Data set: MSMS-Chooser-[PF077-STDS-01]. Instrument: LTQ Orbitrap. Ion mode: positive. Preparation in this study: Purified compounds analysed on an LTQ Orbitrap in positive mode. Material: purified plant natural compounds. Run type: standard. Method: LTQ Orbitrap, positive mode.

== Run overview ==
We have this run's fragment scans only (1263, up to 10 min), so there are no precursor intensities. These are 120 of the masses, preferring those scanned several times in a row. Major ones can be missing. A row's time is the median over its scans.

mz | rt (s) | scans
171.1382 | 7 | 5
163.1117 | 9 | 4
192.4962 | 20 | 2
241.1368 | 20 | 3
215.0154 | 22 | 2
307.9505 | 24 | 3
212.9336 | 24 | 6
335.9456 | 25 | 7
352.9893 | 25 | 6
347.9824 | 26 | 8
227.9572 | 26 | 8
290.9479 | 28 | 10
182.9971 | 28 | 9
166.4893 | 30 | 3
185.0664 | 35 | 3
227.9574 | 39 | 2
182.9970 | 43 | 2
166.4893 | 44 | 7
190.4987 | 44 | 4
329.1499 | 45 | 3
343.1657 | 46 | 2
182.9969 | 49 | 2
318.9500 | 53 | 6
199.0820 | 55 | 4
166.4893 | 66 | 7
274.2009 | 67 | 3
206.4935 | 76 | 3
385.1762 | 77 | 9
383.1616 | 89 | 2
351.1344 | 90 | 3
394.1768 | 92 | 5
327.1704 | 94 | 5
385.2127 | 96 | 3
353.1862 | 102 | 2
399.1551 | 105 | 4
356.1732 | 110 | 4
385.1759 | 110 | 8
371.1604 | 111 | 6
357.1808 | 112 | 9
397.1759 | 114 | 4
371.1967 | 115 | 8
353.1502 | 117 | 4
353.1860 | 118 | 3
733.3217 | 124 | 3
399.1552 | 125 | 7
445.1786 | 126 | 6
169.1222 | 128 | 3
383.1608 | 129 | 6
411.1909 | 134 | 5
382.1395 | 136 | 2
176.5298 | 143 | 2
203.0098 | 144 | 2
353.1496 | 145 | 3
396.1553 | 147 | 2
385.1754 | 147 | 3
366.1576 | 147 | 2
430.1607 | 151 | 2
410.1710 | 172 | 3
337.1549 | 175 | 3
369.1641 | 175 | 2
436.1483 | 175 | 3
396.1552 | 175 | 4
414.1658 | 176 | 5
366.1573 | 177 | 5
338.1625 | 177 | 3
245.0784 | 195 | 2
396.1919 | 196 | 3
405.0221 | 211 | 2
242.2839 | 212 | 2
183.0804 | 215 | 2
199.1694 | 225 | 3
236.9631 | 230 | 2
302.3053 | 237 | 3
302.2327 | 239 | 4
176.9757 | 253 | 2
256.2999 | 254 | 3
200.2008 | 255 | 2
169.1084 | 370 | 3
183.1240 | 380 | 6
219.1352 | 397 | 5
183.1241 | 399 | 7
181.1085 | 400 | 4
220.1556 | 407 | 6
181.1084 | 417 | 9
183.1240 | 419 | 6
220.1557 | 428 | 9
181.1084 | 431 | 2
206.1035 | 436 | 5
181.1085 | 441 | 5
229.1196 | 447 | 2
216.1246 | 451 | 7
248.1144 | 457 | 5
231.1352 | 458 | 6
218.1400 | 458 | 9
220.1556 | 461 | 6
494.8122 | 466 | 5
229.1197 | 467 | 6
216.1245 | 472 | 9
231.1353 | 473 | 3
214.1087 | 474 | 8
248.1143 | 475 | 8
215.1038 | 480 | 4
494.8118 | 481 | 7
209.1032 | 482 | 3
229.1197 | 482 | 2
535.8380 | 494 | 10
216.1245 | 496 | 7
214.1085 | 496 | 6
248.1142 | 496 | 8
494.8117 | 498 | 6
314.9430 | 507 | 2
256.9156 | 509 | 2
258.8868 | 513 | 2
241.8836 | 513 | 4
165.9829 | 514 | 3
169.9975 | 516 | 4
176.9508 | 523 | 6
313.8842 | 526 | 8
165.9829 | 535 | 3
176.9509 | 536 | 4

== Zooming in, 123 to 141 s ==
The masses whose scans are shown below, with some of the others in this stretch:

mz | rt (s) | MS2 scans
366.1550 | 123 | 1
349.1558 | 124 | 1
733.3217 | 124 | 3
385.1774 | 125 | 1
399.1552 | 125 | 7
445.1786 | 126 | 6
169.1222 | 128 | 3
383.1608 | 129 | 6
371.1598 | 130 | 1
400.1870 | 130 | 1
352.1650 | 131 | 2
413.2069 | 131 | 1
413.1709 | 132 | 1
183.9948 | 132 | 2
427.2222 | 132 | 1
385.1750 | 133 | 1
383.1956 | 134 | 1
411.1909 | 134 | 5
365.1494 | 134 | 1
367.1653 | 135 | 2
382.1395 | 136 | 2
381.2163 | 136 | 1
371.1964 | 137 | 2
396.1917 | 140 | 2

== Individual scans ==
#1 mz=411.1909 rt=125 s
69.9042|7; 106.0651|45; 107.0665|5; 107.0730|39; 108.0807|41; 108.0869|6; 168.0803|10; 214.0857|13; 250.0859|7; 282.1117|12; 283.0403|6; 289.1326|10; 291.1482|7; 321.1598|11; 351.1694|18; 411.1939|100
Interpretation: Fragments: 351.1694 C21H23N2O3+, 321.1598 C20H21N2O2+, 282.1117 C17H16NO3+, 214.0857 C13H12NO2+, 108.0807 C7H10N+, 106.0651 C7H8N+. Likely formula C23H26N2O5 ([M+H]+, ion C23H27N2O5+).
Ranked candidates for C23H26N2O5 [M+H]+:
30% Picraline, CC=C1CN2C3CC45c6ccccc6NC4(O3)C2CC1C5(COC(C)=O)C(=O)OC
5% CC=C1CN2C3CC45c6ccccc6N(C(C)=O)C4(O3)C2CC1C5(CO)C(=O)OC (in silico)
65% not listed

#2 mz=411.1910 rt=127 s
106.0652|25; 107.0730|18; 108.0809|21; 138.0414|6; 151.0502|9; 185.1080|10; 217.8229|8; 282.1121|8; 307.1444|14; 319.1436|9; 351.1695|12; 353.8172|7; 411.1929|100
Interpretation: Neutral losses: C2H4O2 to 351.1695. Assigned product ions: 351.1695 C21H23N2O3+, 307.1444 C19H19N2O2+, 108.0809 C7H10N+, 106.0652 C7H8N+. Likely Picraline, CC=C1CN2C3CC45c6ccccc6NC4(O3)C2CC1C5(COC(C)=O)C(=O)OC (C23H26N2O5, [M+H]+).
Ranked candidates for C23H26N2O5 [M+H]+:
86% Picraline, CC=C1CN2C3CC45c6ccccc6NC4(O3)C2CC1C5(COC(C)=O)C(=O)OC
14% not listed

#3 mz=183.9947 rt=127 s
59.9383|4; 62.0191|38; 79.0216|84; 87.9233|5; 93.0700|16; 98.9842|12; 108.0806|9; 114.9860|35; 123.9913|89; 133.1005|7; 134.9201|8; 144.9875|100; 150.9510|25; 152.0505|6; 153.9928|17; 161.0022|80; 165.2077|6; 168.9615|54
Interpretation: Reads as inorganic or metal-containing ion.

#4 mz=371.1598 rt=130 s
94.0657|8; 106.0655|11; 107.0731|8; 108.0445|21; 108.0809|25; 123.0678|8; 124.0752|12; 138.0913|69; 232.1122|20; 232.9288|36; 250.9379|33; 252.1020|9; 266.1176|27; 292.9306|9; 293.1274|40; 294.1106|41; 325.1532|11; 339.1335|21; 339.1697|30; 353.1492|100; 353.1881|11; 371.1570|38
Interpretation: Fragments: 353.1492 C20H21N2O4+, 294.1106 C18H16NO3+, 293.1274 C18H17N2O2+, 138.0913 C8H12NO+. Ion formula probably C20H23N2O5+.

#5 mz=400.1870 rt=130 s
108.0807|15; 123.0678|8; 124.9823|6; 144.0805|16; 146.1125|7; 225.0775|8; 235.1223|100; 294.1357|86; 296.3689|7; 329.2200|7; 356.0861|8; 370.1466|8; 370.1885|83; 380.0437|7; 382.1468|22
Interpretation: Ion formula C21H26N3O5+; adduct and structure open. This ion alone may not settle the call.

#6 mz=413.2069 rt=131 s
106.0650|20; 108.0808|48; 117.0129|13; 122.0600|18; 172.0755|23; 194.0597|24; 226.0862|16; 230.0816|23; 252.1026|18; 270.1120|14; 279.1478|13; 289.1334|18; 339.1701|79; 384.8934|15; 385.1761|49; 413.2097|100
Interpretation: Neutral losses: C2H4 to 385.1761. Low-mass fragments fit 108.0808 C7H10N+, 106.0650 C7H8N+. Formula: undetermined. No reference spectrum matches.

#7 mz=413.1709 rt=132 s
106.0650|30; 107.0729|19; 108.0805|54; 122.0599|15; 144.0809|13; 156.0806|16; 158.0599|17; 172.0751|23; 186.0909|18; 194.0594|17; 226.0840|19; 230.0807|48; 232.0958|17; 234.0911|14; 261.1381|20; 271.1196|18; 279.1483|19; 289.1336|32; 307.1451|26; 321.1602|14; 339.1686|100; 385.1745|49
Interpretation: Neutral losses: CO to 385.1745, C2H2O3 to 339.1686. Fragment formulas: 385.1745 C21H25N2O5+, 339.1686 C20H23N2O3+, 289.1336 C19H17N2O+, 230.0807 C13H12NO3+, 108.0805 C7H10N+, 106.0650 C7H8N+. Likely formula C22H24N2O6 ([M+H]+, ion C22H25N2O6+).

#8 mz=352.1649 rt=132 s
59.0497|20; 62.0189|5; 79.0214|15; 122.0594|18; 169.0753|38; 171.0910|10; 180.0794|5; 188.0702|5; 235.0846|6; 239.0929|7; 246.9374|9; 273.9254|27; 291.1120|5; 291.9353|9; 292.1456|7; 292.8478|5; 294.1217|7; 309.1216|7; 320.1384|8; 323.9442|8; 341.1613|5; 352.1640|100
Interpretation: Neutral losses: CH4O to 320.1384, C2H4O2 to 292.1456. Low-mass fragments fit 59.0497 C3H7O+. Formula: undetermined. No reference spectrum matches.

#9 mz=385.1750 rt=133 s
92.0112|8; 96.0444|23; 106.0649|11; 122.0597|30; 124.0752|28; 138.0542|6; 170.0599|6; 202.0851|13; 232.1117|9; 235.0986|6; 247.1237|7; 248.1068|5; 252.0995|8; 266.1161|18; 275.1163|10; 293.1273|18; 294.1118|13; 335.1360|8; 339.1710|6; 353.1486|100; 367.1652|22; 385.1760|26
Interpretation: Peaks explained: 353.1486 C20H21N2O4+, 124.0752 C7H10NO+, 122.0597 C7H8NO+. Ion formula C21H25N2O5+; adduct and structure open.

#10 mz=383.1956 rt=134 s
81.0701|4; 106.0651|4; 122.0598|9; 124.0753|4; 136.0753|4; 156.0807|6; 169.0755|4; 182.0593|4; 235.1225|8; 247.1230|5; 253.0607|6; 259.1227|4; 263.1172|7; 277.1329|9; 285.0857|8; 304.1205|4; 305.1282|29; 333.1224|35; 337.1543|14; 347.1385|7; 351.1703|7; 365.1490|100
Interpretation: Neutral losses: C2H6O to 337.1543. Low-mass fragments fit 156.0807 C11H10N+. Formula: undetermined. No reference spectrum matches.

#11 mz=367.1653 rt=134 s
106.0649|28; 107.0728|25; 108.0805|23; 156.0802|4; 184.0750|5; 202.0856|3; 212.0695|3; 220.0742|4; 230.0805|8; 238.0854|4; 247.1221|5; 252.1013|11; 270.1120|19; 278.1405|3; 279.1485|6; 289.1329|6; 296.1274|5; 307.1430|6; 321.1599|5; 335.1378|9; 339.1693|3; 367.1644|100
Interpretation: Assigned ions: 335.1378 C20H19N2O3+, 270.1120 C16H16NO3+, 252.1013 C16H14NO2+, 230.0805 C13H12NO3+, 108.0805 C7H10N+, 106.0649 C7H8N+. Ion formula C21H23N2O4+; adduct and structure open. Likely class: Corynanthean-type alkaloids.

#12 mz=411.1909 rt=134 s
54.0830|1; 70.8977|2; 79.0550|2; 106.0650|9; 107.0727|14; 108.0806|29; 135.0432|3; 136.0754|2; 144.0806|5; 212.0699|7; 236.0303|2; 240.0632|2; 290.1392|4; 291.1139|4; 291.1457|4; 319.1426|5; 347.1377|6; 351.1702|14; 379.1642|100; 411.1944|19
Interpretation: Assigned ions: 379.1642 C22H23N2O4+, 108.0806 C7H10N+. Likely formula C23H26N2O5 ([M+H]+, ion C23H27N2O5+).

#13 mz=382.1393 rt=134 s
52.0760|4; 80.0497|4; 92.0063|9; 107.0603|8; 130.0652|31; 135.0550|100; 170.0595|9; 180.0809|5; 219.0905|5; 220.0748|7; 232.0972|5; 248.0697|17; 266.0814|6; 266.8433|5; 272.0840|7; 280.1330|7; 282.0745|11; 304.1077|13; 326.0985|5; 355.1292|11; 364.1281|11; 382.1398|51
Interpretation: Neutral losses: H2O to 364.1281, HCN to 355.1292. Candidate ion formulas, none certain: C20H20N3O5+, score 0.73. The first would be C20H19N3O5 as [M+H]+. Assuming C20H20N3O5+: fragment formulas: 304.1077 C18H14N3O2+, 248.0697 C16H10NO2+, 135.0550 C7H7N2O+, 130.0652 C9H8N+. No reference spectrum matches.

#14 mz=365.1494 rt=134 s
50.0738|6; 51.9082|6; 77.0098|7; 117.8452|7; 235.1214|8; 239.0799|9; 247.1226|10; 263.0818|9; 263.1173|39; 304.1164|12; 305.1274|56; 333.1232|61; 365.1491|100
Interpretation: Neutral losses: CH4O to 333.1232, C2H4O2 to 305.1274. Ion formula probably C21H21N2O4+.

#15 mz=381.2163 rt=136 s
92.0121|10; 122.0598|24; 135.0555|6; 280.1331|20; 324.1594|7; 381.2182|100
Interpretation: Candidate ion formulas, none certain: C23H29N2O3+, score 0.23. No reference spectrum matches.

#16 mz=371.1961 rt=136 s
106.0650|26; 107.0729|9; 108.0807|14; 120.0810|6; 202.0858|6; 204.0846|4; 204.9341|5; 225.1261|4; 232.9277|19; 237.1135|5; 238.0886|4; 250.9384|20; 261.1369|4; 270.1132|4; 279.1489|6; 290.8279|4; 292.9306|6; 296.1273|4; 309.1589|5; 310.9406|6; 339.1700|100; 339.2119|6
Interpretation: Peaks explained: 339.1700 C20H23N2O3+, 279.1489 C18H19N2O+, 108.0807 C7H10N+, 106.0650 C7H8N+. Likely formula C21H26N2O4 ([M+H]+, ion C21H27N2O4+).
Ranked candidates for C21H26N2O4 [M+H]+:
34% CC=C1CNC2CC1C(C(=O)OC)C13CC(OC)OC21Nc1ccccc13
9% Aspidodasycarpine, CC=C1CNC2CC1C(CO)(C(=O)OC)C13CCOC21Nc1ccccc13
57% not listed

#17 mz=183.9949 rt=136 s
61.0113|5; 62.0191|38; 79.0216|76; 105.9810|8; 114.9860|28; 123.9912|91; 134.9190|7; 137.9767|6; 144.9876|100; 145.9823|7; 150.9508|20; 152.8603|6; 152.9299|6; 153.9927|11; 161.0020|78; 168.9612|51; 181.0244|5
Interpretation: Reads as inorganic or metal-containing ion.

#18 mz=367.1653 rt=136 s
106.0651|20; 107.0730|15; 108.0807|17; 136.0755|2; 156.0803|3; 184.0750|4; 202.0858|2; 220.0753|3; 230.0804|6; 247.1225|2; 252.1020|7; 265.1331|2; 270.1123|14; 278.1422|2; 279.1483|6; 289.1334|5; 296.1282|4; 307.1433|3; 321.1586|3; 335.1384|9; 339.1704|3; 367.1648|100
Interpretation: Assigned ions: 335.1384 C20H19N2O3+, 270.1123 C16H16NO3+, 108.0807 C7H10N+, 106.0651 C7H8N+. Ion formula C21H23N2O4+; adduct and structure open.

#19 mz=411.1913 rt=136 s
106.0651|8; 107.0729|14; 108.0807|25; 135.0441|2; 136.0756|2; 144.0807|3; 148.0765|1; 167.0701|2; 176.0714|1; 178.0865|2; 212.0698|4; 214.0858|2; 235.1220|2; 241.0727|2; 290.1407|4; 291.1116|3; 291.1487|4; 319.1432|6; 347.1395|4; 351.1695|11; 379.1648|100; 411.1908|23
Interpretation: Fragments: 379.1648 C22H23N2O4+, 108.0807 C7H10N+. Likely formula C23H26N2O5 ([M+H]+, ion C23H27N2O5+).

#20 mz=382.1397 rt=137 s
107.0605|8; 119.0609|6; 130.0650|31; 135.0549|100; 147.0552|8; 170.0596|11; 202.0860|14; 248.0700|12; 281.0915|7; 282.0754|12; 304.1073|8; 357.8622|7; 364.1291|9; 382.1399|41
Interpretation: Low-mass fragments fit 130.0650 C9H8N+. Commonly read as 130.0650 (indole methylene), though other structures fit. Candidate ion formulas, none certain: C20H20N3O5+, score 0.72. The first would be C20H19N3O5 as [M+H]+. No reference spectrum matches.

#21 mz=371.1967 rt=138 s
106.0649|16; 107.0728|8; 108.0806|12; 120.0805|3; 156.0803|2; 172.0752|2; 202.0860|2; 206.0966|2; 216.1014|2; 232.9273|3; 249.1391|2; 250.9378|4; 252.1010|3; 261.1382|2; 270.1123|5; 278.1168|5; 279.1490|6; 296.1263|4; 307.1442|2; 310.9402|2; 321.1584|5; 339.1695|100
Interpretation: Assigned product ions: 339.1695 C20H23N2O3+, 279.1490 C18H19N2O+, 108.0806 C7H10N+, 106.0649 C7H8N+. Likely formula C21H26N2O4 ([M+H]+, ion C21H27N2O4+).
Ranked candidates for C21H26N2O4 [M+H]+:
34% CC=C1CNC2CC1C(C(=O)OC)C13CC(OC)OC21Nc1ccccc13
9% Aspidodasycarpine, CC=C1CNC2CC1C(CO)(C(=O)OC)C13CCOC21Nc1ccccc13
57% not listed

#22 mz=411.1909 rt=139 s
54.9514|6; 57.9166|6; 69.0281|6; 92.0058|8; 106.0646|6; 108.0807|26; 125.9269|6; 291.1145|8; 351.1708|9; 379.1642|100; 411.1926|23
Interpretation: Assigned product ions: 379.1642 C22H23N2O4+, 351.1708 C21H23N2O3+, 291.1145 C18H15N2O2+, 108.0807 C7H10N+. Likely formula C23H26N2O5 ([M+H]+, ion C23H27N2O5+).

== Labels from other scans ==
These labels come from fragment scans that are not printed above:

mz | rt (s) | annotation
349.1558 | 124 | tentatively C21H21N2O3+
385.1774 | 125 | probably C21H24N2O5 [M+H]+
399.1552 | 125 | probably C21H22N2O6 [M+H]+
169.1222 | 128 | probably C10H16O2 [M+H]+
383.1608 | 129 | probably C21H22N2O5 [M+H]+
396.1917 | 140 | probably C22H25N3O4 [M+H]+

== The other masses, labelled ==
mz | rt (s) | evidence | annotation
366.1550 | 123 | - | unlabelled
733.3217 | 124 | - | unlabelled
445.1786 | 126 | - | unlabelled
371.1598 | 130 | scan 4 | tentatively C20H23N2O5+
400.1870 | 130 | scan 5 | probably C21H26N3O5+
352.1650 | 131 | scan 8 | unlabelled
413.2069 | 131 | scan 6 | unlabelled
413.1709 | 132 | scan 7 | probably C22H24N2O6 [M+H]+
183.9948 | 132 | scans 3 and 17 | probably an inorganic or metal-containing ion
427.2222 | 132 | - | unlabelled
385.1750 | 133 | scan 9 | C21H25N2O5+
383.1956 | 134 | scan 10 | unlabelled
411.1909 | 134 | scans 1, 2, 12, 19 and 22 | likely Picraline, C23H26N2O5 [M+H]+
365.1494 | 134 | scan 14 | tentatively C21H21N2O4+
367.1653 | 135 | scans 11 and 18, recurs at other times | C21H23N2O4+ (perhaps background, or a peak's tail)
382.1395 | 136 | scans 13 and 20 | unlabelled
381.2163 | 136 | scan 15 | unlabelled
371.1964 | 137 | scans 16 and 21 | probably C21H26N2O4 [M+H]+